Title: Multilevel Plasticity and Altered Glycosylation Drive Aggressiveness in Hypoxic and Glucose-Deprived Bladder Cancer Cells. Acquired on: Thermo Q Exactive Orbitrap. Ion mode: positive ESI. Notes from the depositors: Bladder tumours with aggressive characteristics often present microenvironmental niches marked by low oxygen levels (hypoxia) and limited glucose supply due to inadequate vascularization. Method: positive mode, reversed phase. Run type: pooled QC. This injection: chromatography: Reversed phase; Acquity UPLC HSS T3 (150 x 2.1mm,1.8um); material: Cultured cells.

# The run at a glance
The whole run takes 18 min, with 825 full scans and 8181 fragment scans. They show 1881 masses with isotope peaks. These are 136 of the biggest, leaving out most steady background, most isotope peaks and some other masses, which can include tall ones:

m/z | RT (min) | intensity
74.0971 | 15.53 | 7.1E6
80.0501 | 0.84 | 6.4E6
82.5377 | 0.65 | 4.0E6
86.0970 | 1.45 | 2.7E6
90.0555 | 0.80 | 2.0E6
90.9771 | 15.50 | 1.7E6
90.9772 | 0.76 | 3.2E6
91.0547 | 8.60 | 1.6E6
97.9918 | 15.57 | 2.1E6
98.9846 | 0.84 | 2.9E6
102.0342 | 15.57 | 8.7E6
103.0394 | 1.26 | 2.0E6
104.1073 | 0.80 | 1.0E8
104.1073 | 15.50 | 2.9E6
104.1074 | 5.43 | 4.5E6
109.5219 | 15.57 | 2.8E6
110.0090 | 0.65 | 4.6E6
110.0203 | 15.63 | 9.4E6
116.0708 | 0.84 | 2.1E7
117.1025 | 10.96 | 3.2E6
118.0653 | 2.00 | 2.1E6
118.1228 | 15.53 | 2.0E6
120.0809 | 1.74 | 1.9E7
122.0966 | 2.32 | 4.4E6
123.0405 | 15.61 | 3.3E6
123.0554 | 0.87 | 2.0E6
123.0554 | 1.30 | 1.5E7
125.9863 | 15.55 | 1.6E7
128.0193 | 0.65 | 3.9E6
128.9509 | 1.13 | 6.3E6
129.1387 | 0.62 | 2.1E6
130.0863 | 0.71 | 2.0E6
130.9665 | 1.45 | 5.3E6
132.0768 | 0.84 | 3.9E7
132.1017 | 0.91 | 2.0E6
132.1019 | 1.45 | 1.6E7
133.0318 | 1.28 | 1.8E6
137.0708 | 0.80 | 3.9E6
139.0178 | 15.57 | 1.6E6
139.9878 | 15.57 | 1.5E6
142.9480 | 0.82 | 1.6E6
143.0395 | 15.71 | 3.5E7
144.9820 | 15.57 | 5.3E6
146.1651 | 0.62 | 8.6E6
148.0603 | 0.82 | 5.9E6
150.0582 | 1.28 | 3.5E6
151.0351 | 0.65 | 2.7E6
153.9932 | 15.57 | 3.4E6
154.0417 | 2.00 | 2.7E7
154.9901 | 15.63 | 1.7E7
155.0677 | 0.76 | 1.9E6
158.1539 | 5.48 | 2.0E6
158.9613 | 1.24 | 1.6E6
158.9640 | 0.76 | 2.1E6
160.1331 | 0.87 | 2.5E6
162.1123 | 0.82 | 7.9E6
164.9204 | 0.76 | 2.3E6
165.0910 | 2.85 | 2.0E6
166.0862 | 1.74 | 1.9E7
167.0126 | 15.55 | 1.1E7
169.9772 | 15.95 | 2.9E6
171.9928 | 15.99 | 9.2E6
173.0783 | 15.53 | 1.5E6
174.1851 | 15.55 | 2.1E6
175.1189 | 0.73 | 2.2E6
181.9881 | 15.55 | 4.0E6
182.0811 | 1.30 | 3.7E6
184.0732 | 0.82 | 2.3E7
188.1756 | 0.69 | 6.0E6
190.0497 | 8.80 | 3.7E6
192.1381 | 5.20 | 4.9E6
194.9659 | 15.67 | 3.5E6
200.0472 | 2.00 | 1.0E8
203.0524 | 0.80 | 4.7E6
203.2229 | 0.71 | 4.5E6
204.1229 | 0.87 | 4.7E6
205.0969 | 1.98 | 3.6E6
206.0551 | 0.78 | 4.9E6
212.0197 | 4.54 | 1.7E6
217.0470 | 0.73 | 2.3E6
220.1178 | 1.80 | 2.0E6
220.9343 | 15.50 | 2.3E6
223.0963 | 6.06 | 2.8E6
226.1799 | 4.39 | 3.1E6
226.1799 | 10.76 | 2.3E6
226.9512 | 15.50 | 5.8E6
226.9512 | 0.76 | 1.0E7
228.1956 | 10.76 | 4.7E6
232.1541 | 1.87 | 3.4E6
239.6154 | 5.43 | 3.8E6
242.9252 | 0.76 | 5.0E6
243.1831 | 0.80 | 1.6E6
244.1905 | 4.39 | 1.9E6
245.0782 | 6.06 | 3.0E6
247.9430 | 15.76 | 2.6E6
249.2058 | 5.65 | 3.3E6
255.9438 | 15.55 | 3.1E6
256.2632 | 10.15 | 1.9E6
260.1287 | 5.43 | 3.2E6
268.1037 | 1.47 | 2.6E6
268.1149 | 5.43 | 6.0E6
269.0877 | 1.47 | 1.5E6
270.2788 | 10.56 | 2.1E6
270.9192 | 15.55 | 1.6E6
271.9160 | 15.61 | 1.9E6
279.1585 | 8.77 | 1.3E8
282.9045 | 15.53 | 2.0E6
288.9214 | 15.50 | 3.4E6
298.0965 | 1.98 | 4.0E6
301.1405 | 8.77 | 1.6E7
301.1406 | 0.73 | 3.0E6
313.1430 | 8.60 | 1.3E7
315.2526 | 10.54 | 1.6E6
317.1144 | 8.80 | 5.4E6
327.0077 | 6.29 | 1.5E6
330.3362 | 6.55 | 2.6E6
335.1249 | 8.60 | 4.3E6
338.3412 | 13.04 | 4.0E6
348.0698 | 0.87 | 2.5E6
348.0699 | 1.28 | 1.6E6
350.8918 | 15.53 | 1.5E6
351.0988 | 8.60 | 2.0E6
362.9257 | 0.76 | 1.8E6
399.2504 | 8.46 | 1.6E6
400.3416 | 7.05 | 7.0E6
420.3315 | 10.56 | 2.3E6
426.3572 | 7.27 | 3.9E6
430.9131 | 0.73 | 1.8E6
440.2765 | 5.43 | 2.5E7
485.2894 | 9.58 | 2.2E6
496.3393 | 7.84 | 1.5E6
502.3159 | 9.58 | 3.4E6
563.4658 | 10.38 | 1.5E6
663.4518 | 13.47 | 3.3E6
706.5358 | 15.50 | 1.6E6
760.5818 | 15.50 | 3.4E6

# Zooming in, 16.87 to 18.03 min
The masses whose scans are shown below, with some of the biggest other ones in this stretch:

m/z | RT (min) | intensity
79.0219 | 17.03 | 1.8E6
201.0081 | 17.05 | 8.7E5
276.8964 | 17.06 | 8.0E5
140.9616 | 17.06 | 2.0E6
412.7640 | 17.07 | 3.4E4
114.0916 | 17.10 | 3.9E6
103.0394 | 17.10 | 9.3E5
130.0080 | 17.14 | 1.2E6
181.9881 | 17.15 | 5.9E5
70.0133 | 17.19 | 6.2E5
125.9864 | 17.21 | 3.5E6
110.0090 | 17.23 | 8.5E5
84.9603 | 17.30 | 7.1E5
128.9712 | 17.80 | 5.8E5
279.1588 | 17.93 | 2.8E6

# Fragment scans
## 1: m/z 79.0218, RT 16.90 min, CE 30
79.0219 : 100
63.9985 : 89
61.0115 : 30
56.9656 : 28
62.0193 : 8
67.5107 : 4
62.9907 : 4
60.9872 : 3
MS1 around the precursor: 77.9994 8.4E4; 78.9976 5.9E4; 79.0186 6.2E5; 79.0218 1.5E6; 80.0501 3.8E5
Tentative composition C2H7OS+. Estimated probability 0.90.
Fragment ions: m/z 61.0115 C2H5S+ (H2O lost) | m/z 62.9907 CH3OS+ (CH4 lost) | m/z 79.0219 precursor
Candidates for C2H6OS [M+H]+, with the chance of each: Dimethyl sulfoxide, C[S+](C)[O-] 0.40 | 2-Mercaptoethanol, OCCS 0.04 | not listed 0.56

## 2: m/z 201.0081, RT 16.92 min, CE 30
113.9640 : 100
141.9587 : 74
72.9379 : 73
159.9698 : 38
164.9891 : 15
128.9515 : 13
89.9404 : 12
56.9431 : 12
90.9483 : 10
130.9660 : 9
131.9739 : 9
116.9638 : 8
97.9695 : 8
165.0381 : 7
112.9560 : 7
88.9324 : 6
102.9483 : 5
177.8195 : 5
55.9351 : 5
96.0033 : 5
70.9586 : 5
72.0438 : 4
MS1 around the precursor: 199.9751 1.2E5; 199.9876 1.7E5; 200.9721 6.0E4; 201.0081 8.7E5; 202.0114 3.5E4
Reads as inorganic or metal-containing ion. Estimated probability 0.80.

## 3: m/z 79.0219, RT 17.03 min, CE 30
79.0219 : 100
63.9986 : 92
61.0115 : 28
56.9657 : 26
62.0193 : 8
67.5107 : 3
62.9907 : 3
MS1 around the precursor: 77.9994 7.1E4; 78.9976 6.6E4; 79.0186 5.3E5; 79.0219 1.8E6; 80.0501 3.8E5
Tentative composition C2H7OS+. Estimated probability 0.90.
Fragment ions: m/z 61.0115 C2H5S+ (H2O lost) | m/z 79.0219 precursor
Candidates for C2H6OS [M+H]+, with the chance of each: Dimethyl sulfoxide, C[S+](C)[O-] 0.40 | 2-Mercaptoethanol, OCCS 0.04 | not listed 0.56

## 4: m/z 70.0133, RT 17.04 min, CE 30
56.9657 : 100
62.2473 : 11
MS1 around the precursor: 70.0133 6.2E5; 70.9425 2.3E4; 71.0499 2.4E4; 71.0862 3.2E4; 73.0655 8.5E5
Reads as inorganic or metal-containing ion. A better scan would help confirm this. Estimated probability 0.78.

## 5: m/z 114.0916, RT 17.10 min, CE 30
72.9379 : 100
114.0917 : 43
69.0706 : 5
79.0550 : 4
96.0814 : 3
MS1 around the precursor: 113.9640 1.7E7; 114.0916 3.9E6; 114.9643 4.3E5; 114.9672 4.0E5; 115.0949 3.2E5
Tentative composition C6H12NO+. Much of the strong signal is not assigned to this ion. The spectrum may be mixed.

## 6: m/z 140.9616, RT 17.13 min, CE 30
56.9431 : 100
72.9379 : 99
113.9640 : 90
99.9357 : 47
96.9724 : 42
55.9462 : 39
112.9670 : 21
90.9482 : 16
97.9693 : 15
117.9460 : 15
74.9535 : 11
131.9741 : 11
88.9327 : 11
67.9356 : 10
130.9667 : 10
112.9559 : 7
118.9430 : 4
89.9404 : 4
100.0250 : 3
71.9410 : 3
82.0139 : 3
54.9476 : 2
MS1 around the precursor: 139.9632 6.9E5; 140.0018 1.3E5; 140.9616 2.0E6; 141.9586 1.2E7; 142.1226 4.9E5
Reads as inorganic or metal-containing ion. Estimated probability 0.80.

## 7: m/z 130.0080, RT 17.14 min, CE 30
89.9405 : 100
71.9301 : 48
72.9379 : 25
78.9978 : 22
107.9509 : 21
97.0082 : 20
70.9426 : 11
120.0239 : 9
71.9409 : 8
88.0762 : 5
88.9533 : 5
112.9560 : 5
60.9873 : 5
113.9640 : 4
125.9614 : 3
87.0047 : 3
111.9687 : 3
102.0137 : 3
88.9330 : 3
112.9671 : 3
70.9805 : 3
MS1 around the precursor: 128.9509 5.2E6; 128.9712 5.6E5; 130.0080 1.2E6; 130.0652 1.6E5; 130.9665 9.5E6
Reads as inorganic or metal-containing ion. Estimated probability 0.80.

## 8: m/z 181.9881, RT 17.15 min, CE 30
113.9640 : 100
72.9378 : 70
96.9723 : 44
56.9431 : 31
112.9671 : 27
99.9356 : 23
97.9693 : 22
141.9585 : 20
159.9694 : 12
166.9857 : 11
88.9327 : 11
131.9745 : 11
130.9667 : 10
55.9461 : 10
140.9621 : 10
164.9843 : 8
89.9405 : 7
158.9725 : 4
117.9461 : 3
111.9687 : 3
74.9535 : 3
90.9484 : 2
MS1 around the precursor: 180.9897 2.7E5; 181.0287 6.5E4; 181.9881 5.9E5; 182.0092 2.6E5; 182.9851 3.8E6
Reads as inorganic or metal-containing ion. Estimated probability 0.80.

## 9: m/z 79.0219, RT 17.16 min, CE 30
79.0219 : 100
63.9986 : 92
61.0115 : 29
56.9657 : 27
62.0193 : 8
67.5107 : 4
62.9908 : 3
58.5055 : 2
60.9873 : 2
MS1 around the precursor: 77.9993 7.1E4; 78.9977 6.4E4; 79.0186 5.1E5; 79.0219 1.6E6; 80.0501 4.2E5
Tentative composition C2H7OS+. Estimated probability 0.90.
Fragment ions: m/z 61.0115 C2H5S+ (H2O lost) | m/z 79.0219 precursor
Candidates for C2H6OS [M+H]+, with the chance of each: Dimethyl sulfoxide, C[S+](C)[O-] 0.40 | 2-Mercaptoethanol, OCCS 0.04 | not listed 0.56

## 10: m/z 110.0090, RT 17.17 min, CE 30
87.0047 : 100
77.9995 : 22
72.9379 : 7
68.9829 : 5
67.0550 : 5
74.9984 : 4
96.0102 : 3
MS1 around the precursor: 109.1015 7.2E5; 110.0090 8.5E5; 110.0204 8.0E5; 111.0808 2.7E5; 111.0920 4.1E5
Likely magnesium adduct ion: MgC3H4NO2+. Estimated probability 0.76. The spectrum may be mixed.

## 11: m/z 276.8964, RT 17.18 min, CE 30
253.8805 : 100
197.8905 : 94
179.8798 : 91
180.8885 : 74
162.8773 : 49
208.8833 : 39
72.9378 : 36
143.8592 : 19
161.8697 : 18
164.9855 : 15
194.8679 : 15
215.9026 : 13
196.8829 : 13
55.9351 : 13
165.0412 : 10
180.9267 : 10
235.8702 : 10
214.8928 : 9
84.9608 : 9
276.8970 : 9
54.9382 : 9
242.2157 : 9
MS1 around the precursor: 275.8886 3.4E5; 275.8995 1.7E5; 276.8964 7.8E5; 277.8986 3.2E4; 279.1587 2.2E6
Reads as inorganic or metal-containing ion. Estimated probability 0.80.

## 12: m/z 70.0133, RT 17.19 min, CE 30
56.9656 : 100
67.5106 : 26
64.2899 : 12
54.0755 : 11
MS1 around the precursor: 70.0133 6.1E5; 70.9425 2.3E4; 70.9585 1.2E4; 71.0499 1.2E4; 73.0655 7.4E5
Reads as inorganic or metal-containing ion. A better scan would help confirm this. Estimated probability 0.78.

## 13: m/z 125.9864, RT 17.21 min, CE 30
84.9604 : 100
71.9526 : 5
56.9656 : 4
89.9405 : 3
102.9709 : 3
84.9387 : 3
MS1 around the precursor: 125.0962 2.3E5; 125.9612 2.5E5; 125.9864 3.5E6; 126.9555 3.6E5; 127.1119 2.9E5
Likely calcium adduct ion: CaC3H4NO2+. Estimated probability 0.65.

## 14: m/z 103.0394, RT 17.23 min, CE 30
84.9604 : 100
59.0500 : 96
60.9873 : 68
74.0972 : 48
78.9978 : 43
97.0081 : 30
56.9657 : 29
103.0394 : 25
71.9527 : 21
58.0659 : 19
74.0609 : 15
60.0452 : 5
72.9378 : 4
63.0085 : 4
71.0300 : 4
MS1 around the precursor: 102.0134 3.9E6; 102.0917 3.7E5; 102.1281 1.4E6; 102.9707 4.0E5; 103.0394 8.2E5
Tentative composition C4H7O3+. This spectrum alone may not be enough to confirm it.

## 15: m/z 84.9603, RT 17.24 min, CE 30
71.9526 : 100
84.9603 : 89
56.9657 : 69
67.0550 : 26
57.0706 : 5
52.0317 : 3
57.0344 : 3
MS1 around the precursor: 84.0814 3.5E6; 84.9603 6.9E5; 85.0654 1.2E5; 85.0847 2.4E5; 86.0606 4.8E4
Reads as inorganic or metal-containing ion. Estimated probability 0.80.

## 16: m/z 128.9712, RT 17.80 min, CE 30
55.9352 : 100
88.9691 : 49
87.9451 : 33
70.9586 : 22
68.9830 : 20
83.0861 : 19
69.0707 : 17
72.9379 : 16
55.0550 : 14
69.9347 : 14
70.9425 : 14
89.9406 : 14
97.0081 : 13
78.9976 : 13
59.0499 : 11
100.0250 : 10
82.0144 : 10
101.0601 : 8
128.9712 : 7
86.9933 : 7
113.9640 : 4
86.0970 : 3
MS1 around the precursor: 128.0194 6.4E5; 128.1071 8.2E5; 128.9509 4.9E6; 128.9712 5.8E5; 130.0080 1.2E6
Formula: undetermined. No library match. The spectrum may be mixed.

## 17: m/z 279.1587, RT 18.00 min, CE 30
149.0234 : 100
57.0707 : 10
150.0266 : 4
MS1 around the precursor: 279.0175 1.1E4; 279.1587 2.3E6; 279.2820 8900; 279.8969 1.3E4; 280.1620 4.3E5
Tentatively Dibutyl phthalate, CCCCOC(=O)c1ccccc1C(=O)OCCCC or a related isomer (C16H22O4, [M+H]+). Estimated probability 0.68. Class: Benzene and substituted derivatives.
Fragment ions: m/z 57.0707 C4H9+ | m/z 149.0234 C8H5O3+

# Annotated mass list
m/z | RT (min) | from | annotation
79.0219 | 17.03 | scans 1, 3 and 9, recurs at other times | tentatively C2H7OS+ (perhaps background, or a peak's tail)
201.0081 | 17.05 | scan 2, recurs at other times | probably an inorganic or metal-containing ion (perhaps background, or a peak's tail)
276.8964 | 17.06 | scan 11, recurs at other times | probably an inorganic or metal-containing ion (perhaps background, or a peak's tail)
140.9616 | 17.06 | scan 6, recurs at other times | probably an inorganic or metal-containing ion (perhaps background, or a peak's tail)
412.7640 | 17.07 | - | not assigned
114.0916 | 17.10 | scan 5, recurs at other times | tentatively C6H12NO+ (the spectrum may be mixed) (perhaps background, or a peak's tail)
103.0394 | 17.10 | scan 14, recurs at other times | tentatively C4H7O3+ (perhaps background, or a peak's tail)
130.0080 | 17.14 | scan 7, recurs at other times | probably an inorganic or metal-containing ion (perhaps background, or a peak's tail)
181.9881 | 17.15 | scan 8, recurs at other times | probably an inorganic or metal-containing ion (perhaps background, or a peak's tail)
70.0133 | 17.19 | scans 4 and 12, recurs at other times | probably an inorganic or metal-containing ion (perhaps background, or a peak's tail)
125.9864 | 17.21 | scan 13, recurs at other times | probably a calcium adduct ion (perhaps background, or a peak's tail)
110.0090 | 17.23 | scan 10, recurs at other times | probably a magnesium adduct ion (perhaps background, or a peak's tail)
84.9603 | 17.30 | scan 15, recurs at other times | probably an inorganic or metal-containing ion (perhaps background, or a peak's tail)
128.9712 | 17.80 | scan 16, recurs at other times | not assigned (perhaps background, or a peak's tail)
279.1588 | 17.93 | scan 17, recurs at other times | tentatively Dibutyl phthalate or an isomer, C16H22O4 [M+H]+, usually a lab contaminant (perhaps background, or a peak's tail)